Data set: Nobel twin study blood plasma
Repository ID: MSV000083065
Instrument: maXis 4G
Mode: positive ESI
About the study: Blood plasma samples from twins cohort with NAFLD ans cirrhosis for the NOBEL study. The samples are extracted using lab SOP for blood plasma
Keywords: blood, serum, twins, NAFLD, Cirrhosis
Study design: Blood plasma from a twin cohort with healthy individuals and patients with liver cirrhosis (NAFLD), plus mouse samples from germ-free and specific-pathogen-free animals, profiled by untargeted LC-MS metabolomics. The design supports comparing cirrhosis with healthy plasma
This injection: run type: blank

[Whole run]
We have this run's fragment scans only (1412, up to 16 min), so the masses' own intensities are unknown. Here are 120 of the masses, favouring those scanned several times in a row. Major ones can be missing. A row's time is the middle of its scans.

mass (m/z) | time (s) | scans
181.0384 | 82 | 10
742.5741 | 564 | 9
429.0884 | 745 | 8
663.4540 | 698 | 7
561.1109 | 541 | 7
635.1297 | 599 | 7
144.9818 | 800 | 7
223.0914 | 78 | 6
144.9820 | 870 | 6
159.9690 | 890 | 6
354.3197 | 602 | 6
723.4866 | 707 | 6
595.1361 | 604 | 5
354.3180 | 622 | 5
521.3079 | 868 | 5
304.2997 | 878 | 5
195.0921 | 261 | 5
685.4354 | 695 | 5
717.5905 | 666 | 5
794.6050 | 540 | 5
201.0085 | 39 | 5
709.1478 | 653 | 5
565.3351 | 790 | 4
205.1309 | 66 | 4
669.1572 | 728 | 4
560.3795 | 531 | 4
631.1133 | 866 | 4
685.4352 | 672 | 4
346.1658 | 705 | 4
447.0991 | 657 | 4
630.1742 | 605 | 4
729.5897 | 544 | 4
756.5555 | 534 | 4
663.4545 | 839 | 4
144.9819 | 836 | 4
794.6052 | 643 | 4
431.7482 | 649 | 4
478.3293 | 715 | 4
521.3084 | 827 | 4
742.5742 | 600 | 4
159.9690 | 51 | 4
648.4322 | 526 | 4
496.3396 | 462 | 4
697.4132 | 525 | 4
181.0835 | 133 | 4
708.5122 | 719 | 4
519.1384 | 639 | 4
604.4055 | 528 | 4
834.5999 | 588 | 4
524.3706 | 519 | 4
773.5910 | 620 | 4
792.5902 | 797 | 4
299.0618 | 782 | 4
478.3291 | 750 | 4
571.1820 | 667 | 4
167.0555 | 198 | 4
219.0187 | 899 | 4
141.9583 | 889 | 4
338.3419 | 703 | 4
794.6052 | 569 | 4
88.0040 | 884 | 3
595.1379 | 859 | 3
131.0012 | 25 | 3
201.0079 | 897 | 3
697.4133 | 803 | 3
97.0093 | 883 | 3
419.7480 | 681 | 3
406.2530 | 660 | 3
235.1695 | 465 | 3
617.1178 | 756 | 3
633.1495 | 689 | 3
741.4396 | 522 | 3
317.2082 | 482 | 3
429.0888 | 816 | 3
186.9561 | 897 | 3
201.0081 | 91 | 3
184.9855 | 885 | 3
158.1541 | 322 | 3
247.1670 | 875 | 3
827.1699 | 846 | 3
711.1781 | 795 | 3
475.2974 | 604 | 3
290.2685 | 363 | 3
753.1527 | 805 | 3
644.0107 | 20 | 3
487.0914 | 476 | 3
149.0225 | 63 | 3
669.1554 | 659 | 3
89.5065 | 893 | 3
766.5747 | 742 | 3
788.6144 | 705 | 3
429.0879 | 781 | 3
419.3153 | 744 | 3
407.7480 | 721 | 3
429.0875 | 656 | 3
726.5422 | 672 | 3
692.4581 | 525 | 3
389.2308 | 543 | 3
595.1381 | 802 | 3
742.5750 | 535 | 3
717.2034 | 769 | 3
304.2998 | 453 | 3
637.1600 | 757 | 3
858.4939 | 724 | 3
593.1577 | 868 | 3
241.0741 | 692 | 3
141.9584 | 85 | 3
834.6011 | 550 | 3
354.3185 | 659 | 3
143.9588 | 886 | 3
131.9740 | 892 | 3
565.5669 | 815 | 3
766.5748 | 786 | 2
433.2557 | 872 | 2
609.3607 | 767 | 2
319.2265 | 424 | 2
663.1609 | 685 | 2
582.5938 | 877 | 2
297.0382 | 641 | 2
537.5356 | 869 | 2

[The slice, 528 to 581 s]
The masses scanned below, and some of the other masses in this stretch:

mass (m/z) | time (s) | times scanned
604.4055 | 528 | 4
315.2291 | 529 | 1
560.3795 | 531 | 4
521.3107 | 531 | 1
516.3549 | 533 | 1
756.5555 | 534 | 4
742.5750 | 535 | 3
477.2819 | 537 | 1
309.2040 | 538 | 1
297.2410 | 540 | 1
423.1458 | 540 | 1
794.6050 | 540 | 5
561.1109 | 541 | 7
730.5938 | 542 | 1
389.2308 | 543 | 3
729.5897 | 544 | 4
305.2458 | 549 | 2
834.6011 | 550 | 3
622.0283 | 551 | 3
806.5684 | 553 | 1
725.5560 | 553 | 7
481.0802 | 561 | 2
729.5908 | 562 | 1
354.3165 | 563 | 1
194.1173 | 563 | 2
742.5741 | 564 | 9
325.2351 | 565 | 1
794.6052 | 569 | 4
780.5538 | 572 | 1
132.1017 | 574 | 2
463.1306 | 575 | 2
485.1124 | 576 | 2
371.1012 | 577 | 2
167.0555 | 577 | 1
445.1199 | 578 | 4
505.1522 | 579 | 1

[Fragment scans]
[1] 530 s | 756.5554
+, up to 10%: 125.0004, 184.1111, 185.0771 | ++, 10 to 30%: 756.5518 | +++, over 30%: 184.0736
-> [M+H]+ of PC 34:3, C42H78NO8P (rule-based lipid annotation).
Assigned peaks: 756.5518 = C42H79NO8P+ (precursor); 184.0736 = C5H15NO4P+; 125.0004 = C2H6O4P+

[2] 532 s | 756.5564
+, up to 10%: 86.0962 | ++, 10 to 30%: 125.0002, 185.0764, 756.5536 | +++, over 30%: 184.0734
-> Fragments are those of a phosphatidylcholine. Mass fits PC 34:3, C42H78NO8P, as [M+H]+. Only the total of carbons and double bonds is known.
Assigned peaks: 756.5536 = C42H79NO8P+ (precursor); 184.0734 = C5H15NO4P+; 125.0002 = C2H6O4P+

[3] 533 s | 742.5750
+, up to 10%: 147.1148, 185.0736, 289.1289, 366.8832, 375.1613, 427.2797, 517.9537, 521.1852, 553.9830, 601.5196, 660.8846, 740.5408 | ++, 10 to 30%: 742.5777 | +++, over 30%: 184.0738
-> Lipid: PC O-34:3 (C42H80NO7P, [M+H]+).
Assigned peaks: 742.5777 = C42H81NO7P+ (precursor); 601.5196 = C39H69O4+; 427.2797 = C20H44O7P+; 184.0738 = C5H15NO4P+

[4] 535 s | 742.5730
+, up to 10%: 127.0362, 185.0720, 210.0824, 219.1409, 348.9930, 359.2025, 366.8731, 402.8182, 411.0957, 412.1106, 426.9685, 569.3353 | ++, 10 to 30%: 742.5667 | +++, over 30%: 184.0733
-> Lipid: PC O-34:3 (C42H80NO7P, [M+H]+).
Assigned peaks: 742.5667 = C42H81NO7P+ (precursor); 184.0733 = C5H15NO4P+

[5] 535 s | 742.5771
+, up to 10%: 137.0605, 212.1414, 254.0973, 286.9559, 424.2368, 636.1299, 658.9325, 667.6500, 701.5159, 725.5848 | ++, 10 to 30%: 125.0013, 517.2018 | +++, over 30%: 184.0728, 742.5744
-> Lipid: PC O-34:3 (C42H80NO7P, [M+H]+).
Assigned peaks: 742.5744 = C42H81NO7P+ (precursor); 212.1414 = C8H23NO3P+; 184.0728 = C5H15NO4P+; 137.0605 = C8H9O2+

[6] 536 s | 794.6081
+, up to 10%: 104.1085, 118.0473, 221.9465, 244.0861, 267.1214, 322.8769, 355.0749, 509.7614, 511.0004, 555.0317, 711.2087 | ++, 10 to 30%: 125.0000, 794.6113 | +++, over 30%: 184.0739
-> Lipid: PC O-38:5 (C46H84NO7P, [M+H]+).
Assigned peaks: 794.6113 = C46H85NO7P+ (precursor); 184.0739 = C5H15NO4P+; 125.0000 = C2H6O4P+

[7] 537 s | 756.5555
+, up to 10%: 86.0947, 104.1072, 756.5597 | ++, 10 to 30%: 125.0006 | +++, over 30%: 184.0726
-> Level 3: PC 34:3 | C42H78NO8P | [M+H]+.
Assigned peaks: 756.5597 = C42H79NO8P+ (precursor); 184.0726 = C5H15NO4P+; 125.0006 = C2H6O4P+; 104.1072 = C5H14NO+

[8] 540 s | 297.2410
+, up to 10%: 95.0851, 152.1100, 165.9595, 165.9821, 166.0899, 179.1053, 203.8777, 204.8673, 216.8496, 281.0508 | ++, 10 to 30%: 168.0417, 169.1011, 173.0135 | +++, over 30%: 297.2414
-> Tentative composition C18H33O3+. A better scan would help confirm this.

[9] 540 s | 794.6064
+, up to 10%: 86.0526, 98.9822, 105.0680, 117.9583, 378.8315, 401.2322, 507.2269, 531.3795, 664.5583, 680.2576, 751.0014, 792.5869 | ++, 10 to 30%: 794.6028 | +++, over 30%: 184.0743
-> ether phosphatidylcholine; PC O-38:5; C46H84NO7P; [M+H]+.
Assigned peaks: 794.6028 = C46H85NO7P+ (precursor); 531.3795 = C29H56O6P+; 184.0743 = C5H15NO4P+

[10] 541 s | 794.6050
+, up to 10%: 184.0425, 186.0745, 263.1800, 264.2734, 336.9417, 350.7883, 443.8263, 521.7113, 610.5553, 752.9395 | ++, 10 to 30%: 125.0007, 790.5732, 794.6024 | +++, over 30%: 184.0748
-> ether phosphatidylcholine; PC O-38:5; C46H84NO7P; [M+H]+.
Assigned peaks: 794.6024 = C46H85NO7P+ (precursor); 610.5553 = C41H72NO2+; 263.1800 = C20H23+; 184.0748 = C12H10NO+; 125.0007 = C2H6O4P+

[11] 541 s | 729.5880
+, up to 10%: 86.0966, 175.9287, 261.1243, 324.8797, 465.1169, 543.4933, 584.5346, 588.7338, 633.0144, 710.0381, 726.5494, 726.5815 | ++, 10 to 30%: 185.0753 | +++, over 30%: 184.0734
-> Probably SM 36:2;O2, C41H81N2O6P, as [M+H]+.
Assigned peaks: 184.0734 = C5H15NO4P+; 86.0966 = C5H12N+

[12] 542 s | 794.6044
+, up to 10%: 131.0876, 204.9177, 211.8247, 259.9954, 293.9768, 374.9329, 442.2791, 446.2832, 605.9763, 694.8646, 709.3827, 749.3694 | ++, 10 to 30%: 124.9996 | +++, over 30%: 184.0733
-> ether phosphatidylcholine; PC O-38:5; C46H84NO7P; [M+H]+.
Assigned peaks: 259.9954 = C8H7NO7P+; 184.0733 = C5H15NO4P+; 124.9996 = C2H6O4P+

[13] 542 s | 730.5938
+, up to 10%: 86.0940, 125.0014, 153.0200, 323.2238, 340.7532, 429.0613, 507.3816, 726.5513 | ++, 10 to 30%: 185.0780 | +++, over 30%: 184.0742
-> A weak lead: SM 36:2;O2, C41H81N2O6P, [M+H]+. What was isolated is the M+1 isotope of that ion.

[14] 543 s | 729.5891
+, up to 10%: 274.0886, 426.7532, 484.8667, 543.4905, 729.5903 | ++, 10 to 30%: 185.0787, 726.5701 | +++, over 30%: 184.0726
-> Lipid: SM 36:2;O2 (C41H81N2O6P, [M+H]+).
Assigned peaks: 729.5903 = C41H82N2O6P+ (precursor); 543.4905 = C33H68O3P+; 184.0726 = C5H15NO4P+

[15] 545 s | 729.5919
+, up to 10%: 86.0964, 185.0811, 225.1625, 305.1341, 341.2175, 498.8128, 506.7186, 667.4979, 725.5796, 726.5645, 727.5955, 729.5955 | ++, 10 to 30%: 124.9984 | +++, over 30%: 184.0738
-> sphingomyelin; SM 36:2;O2; C41H81N2O6P; [M+H]+.
Assigned peaks: 729.5955 = C41H82N2O6P+ (precursor); 184.0738 = C5H15NO4P+; 124.9984 = C4HN2O3+; 86.0964 = C5H12N+

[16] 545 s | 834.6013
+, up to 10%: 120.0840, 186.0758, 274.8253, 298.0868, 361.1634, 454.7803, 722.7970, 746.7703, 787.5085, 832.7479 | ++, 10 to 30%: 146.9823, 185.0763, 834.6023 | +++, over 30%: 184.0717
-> Composition C48H85NO8P+; not identified further.

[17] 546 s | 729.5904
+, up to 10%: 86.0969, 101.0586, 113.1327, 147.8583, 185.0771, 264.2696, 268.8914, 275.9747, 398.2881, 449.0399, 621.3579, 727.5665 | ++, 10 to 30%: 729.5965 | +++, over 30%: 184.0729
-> Fragments are those of a sphingomyelin. Mass fits SM 36:2;O2, C41H81N2O6P, as [M+H]+.
Assigned peaks: 729.5965 = C41H82N2O6P+ (precursor); 264.2696 = C18H34N+; 184.0729 = C5H15NO4P+; 86.0969 = C5H12N+

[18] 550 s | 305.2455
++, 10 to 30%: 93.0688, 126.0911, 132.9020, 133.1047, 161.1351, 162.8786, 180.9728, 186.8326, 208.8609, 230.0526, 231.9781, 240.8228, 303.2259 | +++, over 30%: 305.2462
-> Composition C18H34NaO2+; not identified further. This ion alone may not settle the call. Some main peaks are unassigned, so the spectrum may be mixed.

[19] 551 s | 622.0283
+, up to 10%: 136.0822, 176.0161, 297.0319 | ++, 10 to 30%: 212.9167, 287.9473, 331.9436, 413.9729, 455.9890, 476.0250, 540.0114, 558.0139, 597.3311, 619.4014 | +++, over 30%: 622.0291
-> Precursor loses CH2O2 + H2O to 558.0139.

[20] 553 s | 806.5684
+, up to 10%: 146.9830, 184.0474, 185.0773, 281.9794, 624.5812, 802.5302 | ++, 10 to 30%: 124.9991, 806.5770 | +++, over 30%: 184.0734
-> Likely formula C46H80NO8P ([M+H]+, ion C46H81NO8P+).
Assigned peaks: 806.5770 = C46H81NO8P+ (precursor); 184.0734 = C5H15NO4P+; 124.9991 = C2H6O4P+

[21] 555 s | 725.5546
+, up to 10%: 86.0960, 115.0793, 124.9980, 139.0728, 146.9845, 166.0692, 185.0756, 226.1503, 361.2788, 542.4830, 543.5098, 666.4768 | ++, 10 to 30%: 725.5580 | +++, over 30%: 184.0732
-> Likely formula C41H77N2O6P ([M+H]+, ion C41H78N2O6P+). A better scan would help confirm this.
Assigned peaks: 725.5580 = C41H78N2O6P+ (precursor); 184.0732 = C5H15NO4P+; 146.9845 = C4H4O4P+; 124.9980 = C4HN2O3+; 86.0960 = C5H12N+

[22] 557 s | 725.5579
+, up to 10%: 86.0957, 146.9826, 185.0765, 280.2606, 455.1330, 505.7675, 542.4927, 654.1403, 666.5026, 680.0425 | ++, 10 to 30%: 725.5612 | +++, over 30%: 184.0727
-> Likely formula C41H77N2O6P ([M+H]+, ion C41H78N2O6P+). Class: Sphingolipids.
Assigned peaks: 725.5612 = C41H78N2O6P+ (precursor); 542.4927 = C36H64NO2+; 184.0727 = C5H15NO4P+

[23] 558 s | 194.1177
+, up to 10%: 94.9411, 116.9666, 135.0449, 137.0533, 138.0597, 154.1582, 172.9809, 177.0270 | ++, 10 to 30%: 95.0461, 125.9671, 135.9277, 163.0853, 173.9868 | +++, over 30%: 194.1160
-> Tentative composition C11H16NO2+.

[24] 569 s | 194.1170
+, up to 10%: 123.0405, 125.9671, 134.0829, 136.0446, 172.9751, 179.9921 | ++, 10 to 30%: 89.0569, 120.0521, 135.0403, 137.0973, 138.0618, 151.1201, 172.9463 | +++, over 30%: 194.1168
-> Tentative composition C11H16NO2+. A better scan would help confirm this.

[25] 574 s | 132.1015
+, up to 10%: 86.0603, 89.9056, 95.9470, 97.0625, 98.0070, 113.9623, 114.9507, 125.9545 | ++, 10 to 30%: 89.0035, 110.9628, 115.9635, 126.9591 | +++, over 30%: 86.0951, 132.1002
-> Composition C6H14NO2+; not identified further. A better scan would help confirm this.

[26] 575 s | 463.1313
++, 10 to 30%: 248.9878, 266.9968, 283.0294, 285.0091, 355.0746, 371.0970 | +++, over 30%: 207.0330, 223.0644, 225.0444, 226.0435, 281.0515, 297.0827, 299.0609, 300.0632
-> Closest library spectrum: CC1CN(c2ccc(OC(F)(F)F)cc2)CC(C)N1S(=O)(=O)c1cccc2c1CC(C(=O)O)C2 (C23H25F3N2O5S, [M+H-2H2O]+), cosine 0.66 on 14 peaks; too weak to name it.

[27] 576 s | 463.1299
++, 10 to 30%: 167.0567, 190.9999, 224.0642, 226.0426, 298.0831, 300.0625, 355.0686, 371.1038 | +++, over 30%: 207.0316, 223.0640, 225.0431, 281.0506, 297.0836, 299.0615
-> No annotation.

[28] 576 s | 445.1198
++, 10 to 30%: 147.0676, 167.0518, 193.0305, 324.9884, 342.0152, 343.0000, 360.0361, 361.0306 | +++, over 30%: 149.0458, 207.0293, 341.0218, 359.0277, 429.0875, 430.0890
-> Tentative composition C20H26KN2O5S+. A better scan would help confirm this.

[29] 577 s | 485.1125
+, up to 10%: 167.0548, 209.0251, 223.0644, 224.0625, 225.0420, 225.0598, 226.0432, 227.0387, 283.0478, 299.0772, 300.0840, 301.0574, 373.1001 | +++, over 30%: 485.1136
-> Reads as siloxane background ion.

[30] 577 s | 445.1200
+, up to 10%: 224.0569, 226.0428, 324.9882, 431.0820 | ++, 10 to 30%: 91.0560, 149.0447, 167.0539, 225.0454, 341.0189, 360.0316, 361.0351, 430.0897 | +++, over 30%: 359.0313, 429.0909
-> Reads as siloxane background ion.

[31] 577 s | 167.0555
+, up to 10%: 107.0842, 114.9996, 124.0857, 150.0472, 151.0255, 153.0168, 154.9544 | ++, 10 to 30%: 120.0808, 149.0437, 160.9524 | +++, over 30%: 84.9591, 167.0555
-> Precursor loses H2O to 149.0437.

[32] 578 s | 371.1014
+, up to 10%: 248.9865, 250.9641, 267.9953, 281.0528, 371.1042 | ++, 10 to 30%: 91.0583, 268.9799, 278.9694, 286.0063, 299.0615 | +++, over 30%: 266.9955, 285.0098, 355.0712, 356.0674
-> Reads as siloxane background ion.

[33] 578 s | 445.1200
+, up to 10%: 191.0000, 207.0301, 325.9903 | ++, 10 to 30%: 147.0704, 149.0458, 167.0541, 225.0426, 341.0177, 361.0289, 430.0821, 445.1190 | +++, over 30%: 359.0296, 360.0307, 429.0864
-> Reads as siloxane background ion.

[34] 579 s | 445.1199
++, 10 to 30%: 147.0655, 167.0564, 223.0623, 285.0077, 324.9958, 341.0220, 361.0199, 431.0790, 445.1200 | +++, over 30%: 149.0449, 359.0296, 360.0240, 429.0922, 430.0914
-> Tentative composition C20H26KN2O5S+. A better scan would help confirm this.

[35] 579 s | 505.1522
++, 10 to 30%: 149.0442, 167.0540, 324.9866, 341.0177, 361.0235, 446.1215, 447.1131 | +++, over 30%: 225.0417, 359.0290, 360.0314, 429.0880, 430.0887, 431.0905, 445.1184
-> Reads as siloxane background ion.

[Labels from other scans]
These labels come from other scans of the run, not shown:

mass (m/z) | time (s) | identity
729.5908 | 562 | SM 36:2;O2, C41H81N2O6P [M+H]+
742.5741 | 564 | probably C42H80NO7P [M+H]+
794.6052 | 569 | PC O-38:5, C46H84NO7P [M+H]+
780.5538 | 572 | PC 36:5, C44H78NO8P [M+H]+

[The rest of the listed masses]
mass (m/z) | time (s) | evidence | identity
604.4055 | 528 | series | likely a PEG-type polymer or detergent, in a series 44.026 Da apart in neutral mass
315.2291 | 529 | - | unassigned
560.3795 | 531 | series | likely a PEG-type polymer or detergent, in a series 44.026 Da apart in neutral mass
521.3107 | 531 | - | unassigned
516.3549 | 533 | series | likely a PEG-type polymer or detergent, in a series 44.026 Da apart in neutral mass
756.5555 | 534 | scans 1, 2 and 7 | PC 34:3, C42H78NO8P [M+H]+
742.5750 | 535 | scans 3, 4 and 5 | PC O-34:3, C42H80NO7P [M+H]+
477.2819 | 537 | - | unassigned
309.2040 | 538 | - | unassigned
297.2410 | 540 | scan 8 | tentatively C18H33O3+
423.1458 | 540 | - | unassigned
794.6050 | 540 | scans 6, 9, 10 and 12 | PC O-38:5, C46H84NO7P [M+H]+
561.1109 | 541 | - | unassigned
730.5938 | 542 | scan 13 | perhaps an isotope peak of C41H82N2O6P+
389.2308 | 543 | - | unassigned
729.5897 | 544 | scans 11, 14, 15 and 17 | likely SM 36:2;O2, C41H81N2O6P [M+H]+
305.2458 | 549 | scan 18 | probably C18H34NaO2+ (the spectrum may be mixed)
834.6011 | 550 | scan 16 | probably C48H85NO8P+
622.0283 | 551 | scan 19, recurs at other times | unassigned (perhaps background, or a peak's tail)
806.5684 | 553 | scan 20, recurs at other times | probably C46H80NO8P [M+H]+ (perhaps background, or a peak's tail)
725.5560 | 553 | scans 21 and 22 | probably C41H77N2O6P [M+H]+
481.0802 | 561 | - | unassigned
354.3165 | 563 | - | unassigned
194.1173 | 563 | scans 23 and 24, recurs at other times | tentatively C11H16NO2+ (perhaps background, or a peak's tail)
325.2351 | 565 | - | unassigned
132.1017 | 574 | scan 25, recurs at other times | probably C6H14NO2+ (perhaps background, or a peak's tail)
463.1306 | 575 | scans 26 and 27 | unassigned
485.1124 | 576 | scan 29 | probably a siloxane background ion
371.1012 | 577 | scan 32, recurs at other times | probably a siloxane background ion (perhaps background, or a peak's tail)
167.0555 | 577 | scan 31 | unassigned
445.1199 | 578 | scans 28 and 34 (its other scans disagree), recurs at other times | tentatively C20H26KN2O5S+ (perhaps background, or a peak's tail)
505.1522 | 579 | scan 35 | probably a siloxane background ion